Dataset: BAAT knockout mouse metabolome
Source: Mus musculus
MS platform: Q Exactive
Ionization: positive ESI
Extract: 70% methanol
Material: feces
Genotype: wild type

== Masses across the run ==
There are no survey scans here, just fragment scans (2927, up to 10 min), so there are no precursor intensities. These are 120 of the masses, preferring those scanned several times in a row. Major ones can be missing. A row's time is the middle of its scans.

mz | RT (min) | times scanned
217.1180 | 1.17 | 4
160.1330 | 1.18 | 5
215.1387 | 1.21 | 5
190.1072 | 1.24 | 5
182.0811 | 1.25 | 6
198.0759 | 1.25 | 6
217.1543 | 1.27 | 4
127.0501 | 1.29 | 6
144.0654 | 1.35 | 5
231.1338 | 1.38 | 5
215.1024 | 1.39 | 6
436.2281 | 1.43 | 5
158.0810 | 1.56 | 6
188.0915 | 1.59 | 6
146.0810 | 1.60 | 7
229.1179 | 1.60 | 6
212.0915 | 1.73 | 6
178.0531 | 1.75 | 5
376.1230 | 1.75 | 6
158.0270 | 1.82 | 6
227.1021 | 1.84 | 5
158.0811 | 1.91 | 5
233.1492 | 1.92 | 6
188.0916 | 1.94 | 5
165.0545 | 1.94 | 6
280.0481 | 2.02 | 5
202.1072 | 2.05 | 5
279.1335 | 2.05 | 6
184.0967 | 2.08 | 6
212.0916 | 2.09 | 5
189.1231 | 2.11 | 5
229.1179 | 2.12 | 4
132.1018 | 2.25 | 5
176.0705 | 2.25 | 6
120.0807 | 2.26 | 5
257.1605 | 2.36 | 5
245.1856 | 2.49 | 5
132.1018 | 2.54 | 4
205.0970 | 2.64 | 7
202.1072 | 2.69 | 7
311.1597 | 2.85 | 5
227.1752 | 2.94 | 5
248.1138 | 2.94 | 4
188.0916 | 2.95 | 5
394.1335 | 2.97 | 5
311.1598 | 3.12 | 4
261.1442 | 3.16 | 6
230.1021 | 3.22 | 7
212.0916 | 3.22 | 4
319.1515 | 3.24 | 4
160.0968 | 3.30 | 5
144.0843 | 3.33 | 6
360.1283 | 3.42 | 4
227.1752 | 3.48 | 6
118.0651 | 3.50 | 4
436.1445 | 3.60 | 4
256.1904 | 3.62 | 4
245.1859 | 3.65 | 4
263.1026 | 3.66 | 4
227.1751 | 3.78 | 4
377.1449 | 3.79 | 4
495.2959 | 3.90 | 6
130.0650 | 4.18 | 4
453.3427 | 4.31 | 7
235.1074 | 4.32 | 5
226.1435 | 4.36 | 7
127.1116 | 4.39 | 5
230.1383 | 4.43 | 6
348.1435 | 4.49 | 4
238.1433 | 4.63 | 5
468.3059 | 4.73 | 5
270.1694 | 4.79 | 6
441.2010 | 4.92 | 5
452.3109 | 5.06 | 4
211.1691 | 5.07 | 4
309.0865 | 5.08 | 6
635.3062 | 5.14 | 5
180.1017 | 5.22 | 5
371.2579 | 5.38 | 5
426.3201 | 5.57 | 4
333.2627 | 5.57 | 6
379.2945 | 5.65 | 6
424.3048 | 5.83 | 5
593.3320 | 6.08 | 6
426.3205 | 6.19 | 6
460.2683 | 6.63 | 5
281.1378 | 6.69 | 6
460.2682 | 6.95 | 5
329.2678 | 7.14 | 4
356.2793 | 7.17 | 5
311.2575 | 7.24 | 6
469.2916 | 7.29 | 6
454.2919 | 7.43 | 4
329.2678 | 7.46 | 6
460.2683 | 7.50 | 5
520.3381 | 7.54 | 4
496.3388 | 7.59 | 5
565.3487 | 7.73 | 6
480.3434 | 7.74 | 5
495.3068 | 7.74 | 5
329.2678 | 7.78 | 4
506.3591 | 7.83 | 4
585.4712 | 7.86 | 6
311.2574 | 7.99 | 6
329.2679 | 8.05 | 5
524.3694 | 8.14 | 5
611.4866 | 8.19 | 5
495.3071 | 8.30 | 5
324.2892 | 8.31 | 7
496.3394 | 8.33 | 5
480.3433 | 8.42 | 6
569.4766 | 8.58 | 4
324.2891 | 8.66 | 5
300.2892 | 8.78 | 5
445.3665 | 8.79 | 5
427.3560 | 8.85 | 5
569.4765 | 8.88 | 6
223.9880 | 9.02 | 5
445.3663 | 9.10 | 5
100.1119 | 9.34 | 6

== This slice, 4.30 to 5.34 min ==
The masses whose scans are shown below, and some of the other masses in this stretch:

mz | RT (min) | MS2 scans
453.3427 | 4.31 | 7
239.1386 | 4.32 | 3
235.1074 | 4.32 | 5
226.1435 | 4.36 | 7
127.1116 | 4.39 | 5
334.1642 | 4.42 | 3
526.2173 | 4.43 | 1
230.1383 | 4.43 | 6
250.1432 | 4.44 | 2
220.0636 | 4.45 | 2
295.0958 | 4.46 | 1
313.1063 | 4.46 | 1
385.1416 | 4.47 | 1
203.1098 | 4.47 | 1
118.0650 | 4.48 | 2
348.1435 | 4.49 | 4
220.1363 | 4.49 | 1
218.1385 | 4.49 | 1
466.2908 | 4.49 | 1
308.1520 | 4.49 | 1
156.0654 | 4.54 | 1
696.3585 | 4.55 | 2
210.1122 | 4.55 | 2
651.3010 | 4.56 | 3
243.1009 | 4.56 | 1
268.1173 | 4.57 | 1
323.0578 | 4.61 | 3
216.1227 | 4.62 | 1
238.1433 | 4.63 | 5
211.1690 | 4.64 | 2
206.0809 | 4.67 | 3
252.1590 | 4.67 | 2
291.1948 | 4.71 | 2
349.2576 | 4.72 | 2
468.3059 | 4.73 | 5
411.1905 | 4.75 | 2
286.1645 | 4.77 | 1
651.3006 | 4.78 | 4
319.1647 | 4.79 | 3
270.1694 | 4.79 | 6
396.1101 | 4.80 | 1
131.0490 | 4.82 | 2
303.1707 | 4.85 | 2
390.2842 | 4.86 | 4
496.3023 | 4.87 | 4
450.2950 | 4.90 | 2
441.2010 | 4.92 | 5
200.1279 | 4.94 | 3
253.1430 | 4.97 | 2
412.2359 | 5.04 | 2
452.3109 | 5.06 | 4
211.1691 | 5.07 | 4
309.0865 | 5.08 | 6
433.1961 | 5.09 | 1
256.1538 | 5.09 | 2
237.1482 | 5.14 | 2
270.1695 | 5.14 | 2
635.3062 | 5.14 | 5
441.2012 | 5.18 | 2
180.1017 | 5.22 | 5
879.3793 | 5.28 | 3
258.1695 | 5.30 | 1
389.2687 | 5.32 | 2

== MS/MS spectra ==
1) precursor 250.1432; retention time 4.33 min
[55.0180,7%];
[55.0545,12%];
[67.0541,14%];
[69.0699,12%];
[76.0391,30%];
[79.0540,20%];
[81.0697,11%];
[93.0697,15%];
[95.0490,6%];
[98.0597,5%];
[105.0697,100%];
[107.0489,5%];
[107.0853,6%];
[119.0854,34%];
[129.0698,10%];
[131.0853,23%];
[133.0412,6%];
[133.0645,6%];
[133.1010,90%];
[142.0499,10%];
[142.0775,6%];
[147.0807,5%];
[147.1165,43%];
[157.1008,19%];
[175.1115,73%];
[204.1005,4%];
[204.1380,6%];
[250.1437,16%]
The ion is C14H20NO3+. Estimated probability 1.00. Likely class: Carboxylic acids and derivatives.
Annotated peaks: 55.0180 = C3H3O+; 55.0545 = C4H7+; 67.0541 = C5H7+; 69.0699 = C5H9+; 76.0391 = C2H6NO2+; 79.0540 = C6H7+; 81.0697 = C6H9+; 93.0697 = C7H9+; 95.0490 = C6H7O+; 98.0597 = C5H8NO+; 105.0697 = C8H9+; 107.0489 = C7H7O+; 107.0853 = C8H11+; 119.0854 = C9H11+; 129.0698 = C10H9+; 131.0853 = C10H11+; 133.0645 = C9H9O+; 133.1010 = C10H13+; 142.0499 = C6H8NO3+; 147.0807 = C10H11O+; 147.1165 = C11H15+; 157.1008 = C12H13+ loss of C2H7NO3; 175.1115 = C12H15O+ loss of C2H5NO2; 204.1380 = C13H18NO+ loss of CH2O2; 250.1437 = C14H20NO3+ (precursor)

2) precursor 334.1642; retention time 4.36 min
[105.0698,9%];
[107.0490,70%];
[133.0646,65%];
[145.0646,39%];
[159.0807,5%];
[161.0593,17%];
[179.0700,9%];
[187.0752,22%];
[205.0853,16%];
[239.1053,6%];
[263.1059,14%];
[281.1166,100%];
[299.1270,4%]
Likely formula C18H20O5 ([M+NH4]+, ion C18H24NO5+). Estimated probability 0.99.
Annotated peaks: 105.0698 = C8H9+; 107.0490 = C7H7O+; 133.0646 = C9H9O+; 145.0646 = C10H9O+; 159.0807 = C11H11O+; 161.0593 = C10H9O2+; 179.0700 = C10H11O3+; 187.0752 = C12H11O2+; 205.0853 = C12H13O3+; 239.1053 = C16H15O2+; 263.1059 = C18H15O2+; 281.1166 = C18H17O3+ loss of 2 H2O + NH3

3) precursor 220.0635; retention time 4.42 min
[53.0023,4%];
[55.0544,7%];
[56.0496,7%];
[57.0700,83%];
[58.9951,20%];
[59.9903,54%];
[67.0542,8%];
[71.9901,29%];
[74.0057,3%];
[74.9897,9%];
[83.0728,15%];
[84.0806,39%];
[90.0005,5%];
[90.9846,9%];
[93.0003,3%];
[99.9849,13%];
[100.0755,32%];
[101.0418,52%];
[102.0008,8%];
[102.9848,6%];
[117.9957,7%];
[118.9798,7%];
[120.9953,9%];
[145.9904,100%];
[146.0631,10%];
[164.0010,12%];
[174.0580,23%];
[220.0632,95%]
Likely formula C8H13NO4S ([M+H]+, ion C8H14NO4S+). Estimated probability 0.98.
Annotated peaks: 55.0544 = C4H7+; 56.0496 = C3H6N+; 57.0700 = C4H9+; 58.9951 = C2H3S+; 59.9903 = CH2NS+; 67.0542 = C5H7+; 71.9901 = C2H2NS+; 74.9897 = C2H3OS+; 84.0806 = C5H10N+; 90.0005 = C2H4NOS+; 90.9846 = C2H3O2S+; 99.9849 = C3H2NOS+; 100.0755 = C5H10NO+; 101.0418 = C5H9S+; 102.0008 = C3H4NOS+; 102.9848 = C3H3O2S+; 117.9957 = C3H4NO2S+; 118.9798 = C3H3O3S+; 120.9953 = C3H5O3S+ loss of C5H9NO; 145.9904 = C4H4NO3S+ loss of C4H10O; 146.0631 = C6H12NOS+ loss of C2H2O3; 164.0010 = C4H6NO4S+ loss of C4H8; 174.0580 = C7H12NO2S+ loss of CH2O2; 220.0632 = C8H14NO4S+ (precursor)

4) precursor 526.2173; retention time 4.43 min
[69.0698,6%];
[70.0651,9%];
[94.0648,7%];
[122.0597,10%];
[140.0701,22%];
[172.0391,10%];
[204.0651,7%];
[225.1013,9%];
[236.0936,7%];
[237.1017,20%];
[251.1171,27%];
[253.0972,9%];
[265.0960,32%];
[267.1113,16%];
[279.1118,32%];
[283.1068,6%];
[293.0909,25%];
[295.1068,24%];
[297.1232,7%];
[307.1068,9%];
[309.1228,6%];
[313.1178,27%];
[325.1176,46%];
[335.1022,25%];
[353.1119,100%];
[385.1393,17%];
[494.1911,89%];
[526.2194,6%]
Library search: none. Tentative formulas, best first: C27H32N3O8+, score 0.33. Losses from the precursor: CH4O to 494.1911. By mass alone: 140.0701 C7H10NO2+, 122.0597 C7H8NO+, 94.0648 C6H8N+, 70.0651 C4H8N+, 69.0698 C5H9+.

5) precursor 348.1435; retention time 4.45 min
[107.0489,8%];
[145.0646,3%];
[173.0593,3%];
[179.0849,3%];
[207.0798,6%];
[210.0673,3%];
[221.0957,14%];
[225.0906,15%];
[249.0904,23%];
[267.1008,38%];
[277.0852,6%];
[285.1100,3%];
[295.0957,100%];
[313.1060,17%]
The ion is C18H22NO6+. Estimated probability 0.99.
Annotated peaks: 107.0489 = C7H7O+; 207.0798 = C15H11O+; 221.0957 = C16H13O+; 225.0906 = C15H13O2+; 249.0904 = C17H13O2+; 267.1008 = C17H15O3+; 277.0852 = C18H13O3+; 295.0957 = C18H15O4+ loss of 2 H2O + NH3; 313.1060 = C18H17O5+ loss of H2O + NH3

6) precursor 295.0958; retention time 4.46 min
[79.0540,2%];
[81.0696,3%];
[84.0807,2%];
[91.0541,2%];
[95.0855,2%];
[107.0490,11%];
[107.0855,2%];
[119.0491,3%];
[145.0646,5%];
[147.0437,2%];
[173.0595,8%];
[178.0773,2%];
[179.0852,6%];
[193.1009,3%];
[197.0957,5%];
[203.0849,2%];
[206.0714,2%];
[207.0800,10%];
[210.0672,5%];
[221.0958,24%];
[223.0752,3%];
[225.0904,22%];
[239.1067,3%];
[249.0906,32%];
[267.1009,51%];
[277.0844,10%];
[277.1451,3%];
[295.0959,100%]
The ion is C18H15O4+. Estimated probability 1.00.
Annotated peaks: 79.0540 = C6H7+; 81.0696 = C6H9+; 107.0490 = C7H7O+; 119.0491 = C8H7O+; 145.0646 = C10H9O+; 173.0595 = C11H9O2+; 179.0852 = C14H11+; 193.1009 = C15H13+; 197.0957 = C14H13O+ loss of C4H2O3; 203.0849 = C16H11+ loss of C2H4O4; 207.0800 = C15H11O+ loss of C3H4O3; 210.0672 = C14H10O2+•; 221.0958 = C16H13O+ loss of C2H2O3; 223.0752 = C15H11O2+ loss of C3H4O2; 225.0904 = C15H13O2+ loss of C3H2O2; 239.1067 = C16H15O2+ loss of C2O2; 249.0906 = C17H13O2+ loss of CH2O2; 267.1009 = C17H15O3+ loss of CO; 295.0959 = C18H15O4+ (precursor)

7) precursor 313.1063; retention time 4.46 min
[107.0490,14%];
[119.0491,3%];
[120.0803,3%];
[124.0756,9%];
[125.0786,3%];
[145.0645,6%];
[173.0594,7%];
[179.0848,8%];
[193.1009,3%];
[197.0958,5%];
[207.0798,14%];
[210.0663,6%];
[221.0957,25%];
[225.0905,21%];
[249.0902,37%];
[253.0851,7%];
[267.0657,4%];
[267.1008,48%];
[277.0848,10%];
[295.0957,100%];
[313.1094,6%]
The ion is C18H17O5+. Estimated probability 1.00.
Annotated peaks: 107.0490 = C7H7O+; 145.0645 = C10H9O+; 173.0594 = C11H9O2+; 179.0848 = C14H11+; 197.0958 = C14H13O+; 207.0798 = C15H11O+; 221.0957 = C16H13O+ loss of C2H4O4; 225.0905 = C15H13O2+ loss of C3H4O3; 249.0902 = C17H13O2+ loss of CH2O2 + H2O; 253.0851 = C16H13O3+ loss of C2H4O2; 267.1008 = C17H15O3+ loss of CH2O2; 277.0848 = C18H13O3+ loss of 2 H2O; 295.0957 = C18H15O4+ loss of H2O; 313.1094 = C18H17O5+ (precursor)

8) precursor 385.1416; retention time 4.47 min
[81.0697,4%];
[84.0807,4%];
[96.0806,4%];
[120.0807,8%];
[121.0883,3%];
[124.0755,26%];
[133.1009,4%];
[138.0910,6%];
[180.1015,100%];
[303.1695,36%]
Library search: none. Tentative formulas, best first: C17H25N2O6S+, score 0.55. The first would be C17H24N2O6S as [M+H]+. Under C17H25N2O6S+: fragments: 303.1695 C17H23N2O3+, 180.1015 C10H14NO2+, 138.0910 C8H12NO+, 133.1009 C10H13+, 124.0755 C7H10NO+, 120.0807 C8H10N+, 84.0807 C5H10N+.

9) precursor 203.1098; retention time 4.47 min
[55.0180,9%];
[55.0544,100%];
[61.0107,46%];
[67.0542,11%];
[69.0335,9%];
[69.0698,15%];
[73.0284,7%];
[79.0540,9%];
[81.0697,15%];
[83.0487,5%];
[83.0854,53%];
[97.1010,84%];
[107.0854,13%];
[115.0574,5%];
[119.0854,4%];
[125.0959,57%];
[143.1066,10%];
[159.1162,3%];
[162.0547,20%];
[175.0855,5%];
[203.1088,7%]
The ion is C10H19O2S+. Estimated probability 0.98.
Annotated peaks: 55.0180 = C3H3O+; 55.0544 = C4H7+; 61.0107 = C2H5S+; 67.0542 = C5H7+; 69.0335 = C4H5O+; 69.0698 = C5H9+; 73.0284 = C3H5O2+; 79.0540 = C6H7+; 81.0697 = C6H9+; 83.0487 = C5H7O+; 83.0854 = C6H11+; 97.1010 = C7H13+; 107.0854 = C8H11+; 115.0574 = C6H11S+ loss of C4H8O2; 119.0854 = C9H11+; 125.0959 = C8H13O+ loss of C2H6OS; 143.1066 = C8H15O2+ loss of C2H4S; 203.1088 = C10H19O2S+ (precursor)

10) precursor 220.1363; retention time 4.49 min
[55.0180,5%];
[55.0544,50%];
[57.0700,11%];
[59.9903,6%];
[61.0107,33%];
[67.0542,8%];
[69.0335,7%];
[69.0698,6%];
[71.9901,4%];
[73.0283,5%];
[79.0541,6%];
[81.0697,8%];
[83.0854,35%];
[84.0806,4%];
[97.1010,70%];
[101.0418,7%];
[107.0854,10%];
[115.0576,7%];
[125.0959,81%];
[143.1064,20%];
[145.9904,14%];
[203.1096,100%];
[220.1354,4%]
The ion is C10H22NO2S+. Estimated probability 0.96. Likely class: Lactones.
Annotated peaks: 55.0180 = C3H3O+; 55.0544 = C4H7+; 57.0700 = C4H9+; 59.9903 = CH2NS+; 61.0107 = C2H5S+; 67.0542 = C5H7+; 69.0335 = C4H5O+; 69.0698 = C5H9+; 73.0283 = C3H5O2+; 79.0541 = C6H7+; 81.0697 = C6H9+; 83.0854 = C6H11+; 84.0806 = C5H10N+; 97.1010 = C7H13+; 101.0418 = C5H9S+; 107.0854 = C8H11+; 115.0576 = C6H11S+; 125.0959 = C8H13O+; 143.1064 = C8H15O2+ loss of C2H7NS; 203.1096 = C10H19O2S+ loss of NH3; 220.1354 = C10H22NO2S+ (precursor)

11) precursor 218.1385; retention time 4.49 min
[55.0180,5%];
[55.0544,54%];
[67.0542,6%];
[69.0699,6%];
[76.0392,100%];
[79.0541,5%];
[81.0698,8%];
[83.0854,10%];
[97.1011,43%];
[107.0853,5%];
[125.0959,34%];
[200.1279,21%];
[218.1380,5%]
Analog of 3-hydroxynonanoyl glycine (CCCCCCC(O)CC(=O)NCC(=O)O); mass difference -14.0157, -CH2. That gives C10H19NO4 ([M+H]+). Reads as one CH2 fewer (demethylated form or lower homolog).
Annotated peaks: 55.0180 = C3H3O+; 55.0544 = C4H7+; 67.0542 = C5H7+; 69.0699 = C5H9+; 76.0392 = C2H6NO2+; 79.0541 = C6H7+; 81.0698 = C6H9+; 83.0854 = C6H11+; 97.1011 = C7H13+; 107.0853 = C8H11+; 125.0959 = C8H13O+ loss of C2H7NO3; 200.1279 = C10H18NO3+ loss of H2O; 218.1380 = C10H20NO4+ (precursor)

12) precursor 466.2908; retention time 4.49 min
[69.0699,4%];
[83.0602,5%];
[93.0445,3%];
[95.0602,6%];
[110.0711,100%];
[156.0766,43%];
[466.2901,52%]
Best ion formula, uncertain: C24H40N3O6+. Estimated probability 0.64. Likely class: Carboxylic acids and derivatives.
Annotated peaks: 69.0699 = C5H9+; 83.0602 = C4H7N2+; 95.0602 = C5H7N2+; 110.0711 = C5H8N3+; 156.0766 = C6H10N3O2+; 466.2901 = C24H40N3O6+ (precursor)

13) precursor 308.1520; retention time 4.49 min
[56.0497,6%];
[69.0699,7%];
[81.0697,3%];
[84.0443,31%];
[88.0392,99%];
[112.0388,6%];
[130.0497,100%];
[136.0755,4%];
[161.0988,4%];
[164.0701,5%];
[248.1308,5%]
Formula C13H25NO5S ([M+H]+), rings plus double bonds: 2. No structure assigned.
Annotated peaks: 56.0497 = C3H6N+; 69.0699 = C5H9+; 84.0443 = C4H6NO+; 88.0392 = C3H6NO2+; 112.0388 = C5H6NO2+; 130.0497 = C5H8NO3+; 136.0755 = C8H10NO+; 164.0701 = C9H10NO2+; 248.1308 = C11H22NO3S+ loss of C2H4O2

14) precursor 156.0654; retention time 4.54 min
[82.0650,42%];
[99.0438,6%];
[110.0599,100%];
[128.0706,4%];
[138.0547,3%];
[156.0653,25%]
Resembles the [M+H]+ spectrum of ACPD (NC1(C(=O)O)CCC(C(=O)O)C1, m/z 174.0761); the precursor differs by -H2O. That gives C7H10NO3+. Probably water lost: an anhydro form, or an in-source dehydration ion of the same compound; the site is not known.
Annotated peaks: 82.0650 = C5H8N+ loss of C2H2O3; 110.0599 = C6H8NO+ loss of CH2O2; 128.0706 = C6H10NO2+ loss of CO; 138.0547 = C7H8NO2+ loss of H2O; 156.0653 = C7H10NO3+ (precursor)

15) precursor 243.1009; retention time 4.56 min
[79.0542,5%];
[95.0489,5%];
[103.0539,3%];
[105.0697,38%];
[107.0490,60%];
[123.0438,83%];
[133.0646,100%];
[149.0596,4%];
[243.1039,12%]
C15H14O3, seen as [M+H]+. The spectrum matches Equol, C1(c2ccc(O)cc2)COc2cc(O)ccc2C1 (MSI level 2). Compound class: Isoflavonoids.
Annotated peaks: 79.0542 = C6H7+; 95.0489 = C6H7O+ (*c1ccc(O)cc1); 103.0539 = C8H7+; 105.0697 = C8H9+; 107.0490 = C7H7O+ hydroxybenzyl; 123.0438 = C7H7O2+; 133.0646 = C9H9O+; 149.0596 = C9H9O2+ (*C1COc2cc(O)ccc2C1); 243.1039 = C15H15O3+ (precursor)

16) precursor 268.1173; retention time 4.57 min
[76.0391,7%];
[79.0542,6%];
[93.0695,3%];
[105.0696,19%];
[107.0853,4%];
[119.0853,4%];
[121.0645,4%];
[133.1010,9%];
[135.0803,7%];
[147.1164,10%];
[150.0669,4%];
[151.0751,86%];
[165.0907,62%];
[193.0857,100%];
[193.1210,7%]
The ion is C13H18NO5+. Estimated probability 1.00. Likely class: Carboxylic acids and derivatives.
Annotated peaks: 76.0391 = C2H6NO2+; 79.0542 = C6H7+; 105.0696 = C8H9+; 119.0853 = C9H11+; 121.0645 = C8H9O+; 133.1010 = C10H13+; 135.0803 = C9H11O+; 147.1164 = C11H15+; 151.0751 = C9H11O2+; 165.0907 = C10H13O2+; 193.0857 = C11H13O3+ loss of C2H5NO2; 193.1210 = C12H17O2+ loss of CHNO3

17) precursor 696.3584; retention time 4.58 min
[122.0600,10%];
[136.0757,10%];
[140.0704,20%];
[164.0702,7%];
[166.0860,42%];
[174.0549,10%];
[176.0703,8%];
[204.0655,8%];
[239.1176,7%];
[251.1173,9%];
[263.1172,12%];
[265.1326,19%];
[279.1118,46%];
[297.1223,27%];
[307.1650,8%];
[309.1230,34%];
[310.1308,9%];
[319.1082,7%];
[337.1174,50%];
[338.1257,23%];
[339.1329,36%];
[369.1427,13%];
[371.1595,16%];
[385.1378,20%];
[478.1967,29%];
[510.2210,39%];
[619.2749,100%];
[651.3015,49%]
Best ion formula, uncertain: C34H51N5NaO9+. Another ion of the same compound would help confirm this. Estimated probability 0.51.
Annotated peaks: 122.0600 = C7H8NO+; 136.0757 = C8H10NO+; 140.0704 = C7H10NO2+; 164.0702 = C9H10NO2+; 166.0860 = C9H12NO2+; 174.0549 = C10H8NO2+; 176.0703 = C10H10NO2+; 204.0655 = C11H10NO3+; 239.1176 = C15H15N2O+; 251.1173 = C16H15N2O+; 263.1172 = C17H15N2O+; 265.1326 = C17H17N2O+; 279.1118 = C17H15N2O2+; 297.1223 = C17H17N2O3+; 307.1650 = C16H23N2O4+; 309.1230 = C18H17N2O3+; 310.1308 = C19H17N3Na+; 337.1174 = C19H17N2O4+; 339.1329 = C19H19N2O4+; 371.1595 = C20H23N2O5+; 478.1967 = C26H31NaO7+•; 651.3015 = C32H44N4NaO9+ loss of C2H7N

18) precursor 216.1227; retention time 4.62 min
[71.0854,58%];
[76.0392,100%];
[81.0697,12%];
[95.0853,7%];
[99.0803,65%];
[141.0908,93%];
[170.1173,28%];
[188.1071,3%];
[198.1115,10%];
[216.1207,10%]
Level 3: related to the [M+H]+ ion of 3-oxo-C8-homoserine lactone, CCCCCC(=O)CC(=O)NC1CCOC1=O, with -C2H2 (-26.0157 Da). Likely C10H17NO4, observed as [M+H]+. The scaffold is a hypothesis.
Annotated peaks: 71.0854 = C5H11+; 76.0392 = C2H6NO2+; 95.0853 = C7H11+; 99.0803 = C6H11O+; 141.0908 = C8H13O2+ loss of C2H5NO2; 170.1173 = C9H16NO2+ loss of CH2O2; 198.1115 = C10H16NO3+ loss of H2O; 216.1207 = C10H18NO4+ (precursor)

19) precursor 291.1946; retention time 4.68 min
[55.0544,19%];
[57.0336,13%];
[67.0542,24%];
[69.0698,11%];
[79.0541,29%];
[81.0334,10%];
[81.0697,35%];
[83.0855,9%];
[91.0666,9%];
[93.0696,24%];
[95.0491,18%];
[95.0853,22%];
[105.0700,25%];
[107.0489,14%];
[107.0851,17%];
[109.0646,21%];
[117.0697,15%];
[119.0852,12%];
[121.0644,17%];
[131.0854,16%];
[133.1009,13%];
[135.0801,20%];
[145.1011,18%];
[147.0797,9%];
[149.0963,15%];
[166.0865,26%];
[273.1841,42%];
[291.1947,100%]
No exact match. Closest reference: FA 18:2;O3 ([M+H-2H2O]+ 293.2111), shifted by -2.0157 (-H2). Ion formula C18H27O3+. The formula is firmer than the structure.
Annotated peaks: 55.0544 = C4H7+; 67.0542 = C5H7+; 69.0698 = C5H9+; 79.0541 = C6H7+; 81.0697 = C6H9+; 83.0855 = C6H11+; 93.0696 = C7H9+; 95.0491 = C6H7O+; 95.0853 = C7H11+; 105.0700 = C8H9+; 107.0489 = C7H7O+; 107.0851 = C8H11+; 109.0646 = C7H9O+; 117.0697 = C9H9+; 119.0852 = C9H11+; 121.0644 = C8H9O+; 131.0854 = C10H11+; 133.1009 = C10H13+; 135.0801 = C9H11O+; 145.1011 = C11H13+; 147.0797 = C10H11O+; 149.0963 = C10H13O+; 273.1841 = C18H25O2+ loss of H2O; 291.1947 = C18H27O3+ (precursor)

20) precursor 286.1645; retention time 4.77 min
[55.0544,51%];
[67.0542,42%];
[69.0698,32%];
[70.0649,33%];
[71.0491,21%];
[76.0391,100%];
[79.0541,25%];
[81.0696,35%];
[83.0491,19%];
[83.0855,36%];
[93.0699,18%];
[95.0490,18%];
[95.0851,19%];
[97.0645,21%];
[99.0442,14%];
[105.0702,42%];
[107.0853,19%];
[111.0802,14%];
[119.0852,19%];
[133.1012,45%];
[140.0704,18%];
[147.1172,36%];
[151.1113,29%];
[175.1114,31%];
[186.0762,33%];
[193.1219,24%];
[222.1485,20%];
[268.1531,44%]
Likely formula C14H23NO5 ([M+H]+, ion C14H24NO5+). Estimated probability 0.78. Likely class: Carboxylic acids and derivatives.
Annotated peaks: 55.0544 = C4H7+; 67.0542 = C5H7+; 69.0698 = C5H9+; 70.0649 = C4H8N+; 71.0491 = C4H7O+; 76.0391 = C2H6NO2+; 79.0541 = C6H7+; 81.0696 = C6H9+; 83.0491 = C5H7O+; 83.0855 = C6H11+; 93.0699 = C7H9+; 95.0490 = C6H7O+; 95.0851 = C7H11+; 97.0645 = C6H9O+; 99.0442 = C5H7O2+; 105.0702 = C8H9+; 107.0853 = C8H11+; 111.0802 = C7H11O+; 119.0852 = C9H11+; 133.1012 = C10H13+; 140.0704 = C7H10NO2+; 147.1172 = C11H15+; 151.1113 = C10H15O+; 175.1114 = C12H15O+; 186.0762 = C8H12NO4+; 193.1219 = C12H17O2+ loss of C2H7NO3; 222.1485 = C13H20NO2+ loss of CH2O2 + H2O; 268.1531 = C14H22NO4+ loss of H2O

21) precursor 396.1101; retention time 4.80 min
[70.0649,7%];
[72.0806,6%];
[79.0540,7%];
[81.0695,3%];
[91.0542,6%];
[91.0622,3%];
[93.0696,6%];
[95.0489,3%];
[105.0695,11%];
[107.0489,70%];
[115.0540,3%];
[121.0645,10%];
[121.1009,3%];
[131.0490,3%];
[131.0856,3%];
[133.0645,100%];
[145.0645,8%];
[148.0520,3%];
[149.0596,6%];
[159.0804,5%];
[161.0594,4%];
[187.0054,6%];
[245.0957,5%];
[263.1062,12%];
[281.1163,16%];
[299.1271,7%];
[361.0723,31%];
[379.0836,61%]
The ion is C18H22NO7S+. Estimated probability 0.99. Likely class: Furanoid lignans.
Annotated peaks: 79.0540 = C6H7+; 91.0542 = C7H7+; 93.0696 = C7H9+; 105.0695 = C8H9+; 107.0489 = C7H7O+; 121.0645 = C8H9O+; 133.0645 = C9H9O+; 145.0645 = C10H9O+; 149.0596 = C9H9O2+; 159.0804 = C11H11O+; 161.0594 = C10H9O2+; 187.0054 = C7H7O4S+; 299.1271 = C18H19O4+ loss of H3NO3S; 361.0723 = C18H17O6S+ loss of H2O + NH3; 379.0836 = C18H19O7S+ loss of NH3

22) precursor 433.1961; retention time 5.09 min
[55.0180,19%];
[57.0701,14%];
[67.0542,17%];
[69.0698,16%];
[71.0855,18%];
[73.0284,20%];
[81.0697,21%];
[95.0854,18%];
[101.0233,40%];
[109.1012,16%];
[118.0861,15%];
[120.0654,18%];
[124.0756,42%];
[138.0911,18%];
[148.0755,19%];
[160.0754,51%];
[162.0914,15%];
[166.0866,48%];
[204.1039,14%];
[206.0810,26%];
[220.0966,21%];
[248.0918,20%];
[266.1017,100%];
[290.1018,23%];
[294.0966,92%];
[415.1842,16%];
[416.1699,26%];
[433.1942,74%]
The ion is C22H29N2O7+. Estimated probability 0.96.
Annotated peaks: 55.0180 = C3H3O+; 57.0701 = C4H9+; 67.0542 = C5H7+; 69.0698 = C5H9+; 71.0855 = C5H11+; 73.0284 = C3H5O2+; 81.0697 = C6H9+; 95.0854 = C7H11+; 101.0233 = C4H5O3+; 109.1012 = C8H13+; 118.0861 = C5H12NO2+; 120.0654 = C4H10NO3+; 124.0756 = C7H10NO+; 138.0911 = C8H12NO+; 148.0755 = C9H10NO+; 160.0754 = C10H10NO+; 162.0914 = C10H12NO+; 166.0866 = C9H12NO2+; 206.0810 = C11H12NO3+; 220.0966 = C12H14NO3+; 248.0918 = C13H14NO4+; 266.1017 = C13H16NO5+; 290.1018 = C15H16NO5+; 294.0966 = C14H16NO6+; 415.1842 = C22H27N2O6+ loss of H2O; 416.1699 = C22H26NO7+ loss of NH3; 433.1942 = C22H29N2O7+ (precursor)

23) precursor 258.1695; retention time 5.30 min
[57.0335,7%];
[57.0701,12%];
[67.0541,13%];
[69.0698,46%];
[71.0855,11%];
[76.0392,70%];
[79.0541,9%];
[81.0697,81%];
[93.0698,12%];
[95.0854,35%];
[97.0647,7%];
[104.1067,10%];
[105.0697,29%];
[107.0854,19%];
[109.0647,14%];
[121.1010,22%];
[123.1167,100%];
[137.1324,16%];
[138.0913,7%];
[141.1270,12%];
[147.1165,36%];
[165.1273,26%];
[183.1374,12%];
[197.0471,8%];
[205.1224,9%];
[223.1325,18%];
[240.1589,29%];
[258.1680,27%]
The ion is C13H24NO4+. Estimated probability 0.99. Likely class: Carboxylic acids and derivatives.
Annotated peaks: 57.0335 = C3H5O+; 57.0701 = C4H9+; 67.0541 = C5H7+; 69.0698 = C5H9+; 71.0855 = C5H11+; 76.0392 = C2H6NO2+; 79.0541 = C6H7+; 81.0697 = C6H9+; 93.0698 = C7H9+; 95.0854 = C7H11+; 97.0647 = C6H9O+; 104.1067 = C5H14NO+; 105.0697 = C8H9+; 107.0854 = C8H11+; 109.0647 = C7H9O+; 121.1010 = C9H13+; 123.1167 = C9H15+; 137.1324 = C10H17+; 138.0913 = C8H12NO+; 141.1270 = C9H17O+; 147.1165 = C11H15+; 165.1273 = C11H17O+ loss of C2H7NO3; 183.1374 = C11H19O2+ loss of C2H5NO2; 205.1224 = C13H17O2+ loss of 2 H2O + NH3; 223.1325 = C13H19O3+ loss of H2O + NH3; 240.1589 = C13H22NO3+ loss of H2O; 258.1680 = C13H24NO4+ (precursor)

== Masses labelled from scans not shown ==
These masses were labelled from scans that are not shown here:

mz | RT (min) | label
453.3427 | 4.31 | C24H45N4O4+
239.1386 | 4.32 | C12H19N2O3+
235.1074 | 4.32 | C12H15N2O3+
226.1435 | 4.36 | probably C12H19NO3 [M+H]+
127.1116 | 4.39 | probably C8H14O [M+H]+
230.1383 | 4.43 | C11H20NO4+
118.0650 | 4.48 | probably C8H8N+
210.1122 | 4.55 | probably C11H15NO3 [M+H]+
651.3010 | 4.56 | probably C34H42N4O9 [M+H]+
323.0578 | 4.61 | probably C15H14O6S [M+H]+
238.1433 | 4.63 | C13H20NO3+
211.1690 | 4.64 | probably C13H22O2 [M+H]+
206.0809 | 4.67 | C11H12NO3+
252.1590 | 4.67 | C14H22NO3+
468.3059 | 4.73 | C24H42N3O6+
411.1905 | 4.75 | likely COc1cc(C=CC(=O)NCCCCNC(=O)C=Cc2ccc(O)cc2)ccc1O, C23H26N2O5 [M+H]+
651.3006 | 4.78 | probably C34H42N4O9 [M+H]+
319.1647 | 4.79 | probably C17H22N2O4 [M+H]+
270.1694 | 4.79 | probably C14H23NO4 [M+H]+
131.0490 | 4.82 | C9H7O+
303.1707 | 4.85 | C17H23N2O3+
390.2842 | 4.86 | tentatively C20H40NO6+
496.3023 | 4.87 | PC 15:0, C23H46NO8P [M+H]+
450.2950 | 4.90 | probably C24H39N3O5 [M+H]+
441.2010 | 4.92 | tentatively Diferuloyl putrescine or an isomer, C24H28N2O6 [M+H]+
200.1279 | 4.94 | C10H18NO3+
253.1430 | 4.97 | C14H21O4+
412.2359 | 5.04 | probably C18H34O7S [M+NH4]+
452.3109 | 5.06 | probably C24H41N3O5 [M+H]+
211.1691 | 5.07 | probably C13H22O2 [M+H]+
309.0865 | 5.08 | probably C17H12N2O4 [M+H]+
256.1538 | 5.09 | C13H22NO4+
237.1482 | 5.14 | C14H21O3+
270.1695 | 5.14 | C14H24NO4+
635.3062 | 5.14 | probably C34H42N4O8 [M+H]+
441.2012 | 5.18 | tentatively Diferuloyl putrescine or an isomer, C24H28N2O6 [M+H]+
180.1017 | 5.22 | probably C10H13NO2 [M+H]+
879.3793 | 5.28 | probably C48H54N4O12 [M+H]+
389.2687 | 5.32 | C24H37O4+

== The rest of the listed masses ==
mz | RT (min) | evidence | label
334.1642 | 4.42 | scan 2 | probably C18H20O5 [M+NH4]+
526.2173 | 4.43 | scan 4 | unassigned
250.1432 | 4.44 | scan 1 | C14H20NO3+
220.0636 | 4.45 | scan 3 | probably C8H13NO4S [M+H]+
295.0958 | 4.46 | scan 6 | C18H15O4+
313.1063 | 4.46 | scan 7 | C18H17O5+
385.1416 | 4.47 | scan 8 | unassigned
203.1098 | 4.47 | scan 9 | C10H19O2S+
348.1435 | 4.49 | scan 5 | C18H22NO6+
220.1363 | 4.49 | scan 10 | C10H22NO2S+
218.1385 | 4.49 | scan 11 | probably C10H19NO4 [M+H]+
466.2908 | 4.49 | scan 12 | tentatively C24H40N3O6+
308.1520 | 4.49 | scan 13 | probably C13H25NO5S [M+H]+
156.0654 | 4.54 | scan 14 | C7H10NO3+
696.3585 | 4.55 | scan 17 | tentatively C34H51N5NaO9+
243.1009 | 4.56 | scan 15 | putatively Equol, C15H14O3 [M+H]+
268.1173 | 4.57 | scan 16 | C13H18NO5+
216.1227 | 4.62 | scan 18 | probably C10H17NO4 [M+H]+
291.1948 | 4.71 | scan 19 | C18H27O3+
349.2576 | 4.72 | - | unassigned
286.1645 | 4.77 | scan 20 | probably C14H23NO5 [M+H]+
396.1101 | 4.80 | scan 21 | C18H22NO7S+
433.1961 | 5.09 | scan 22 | C22H29N2O7+
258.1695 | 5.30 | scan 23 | C13H24NO4+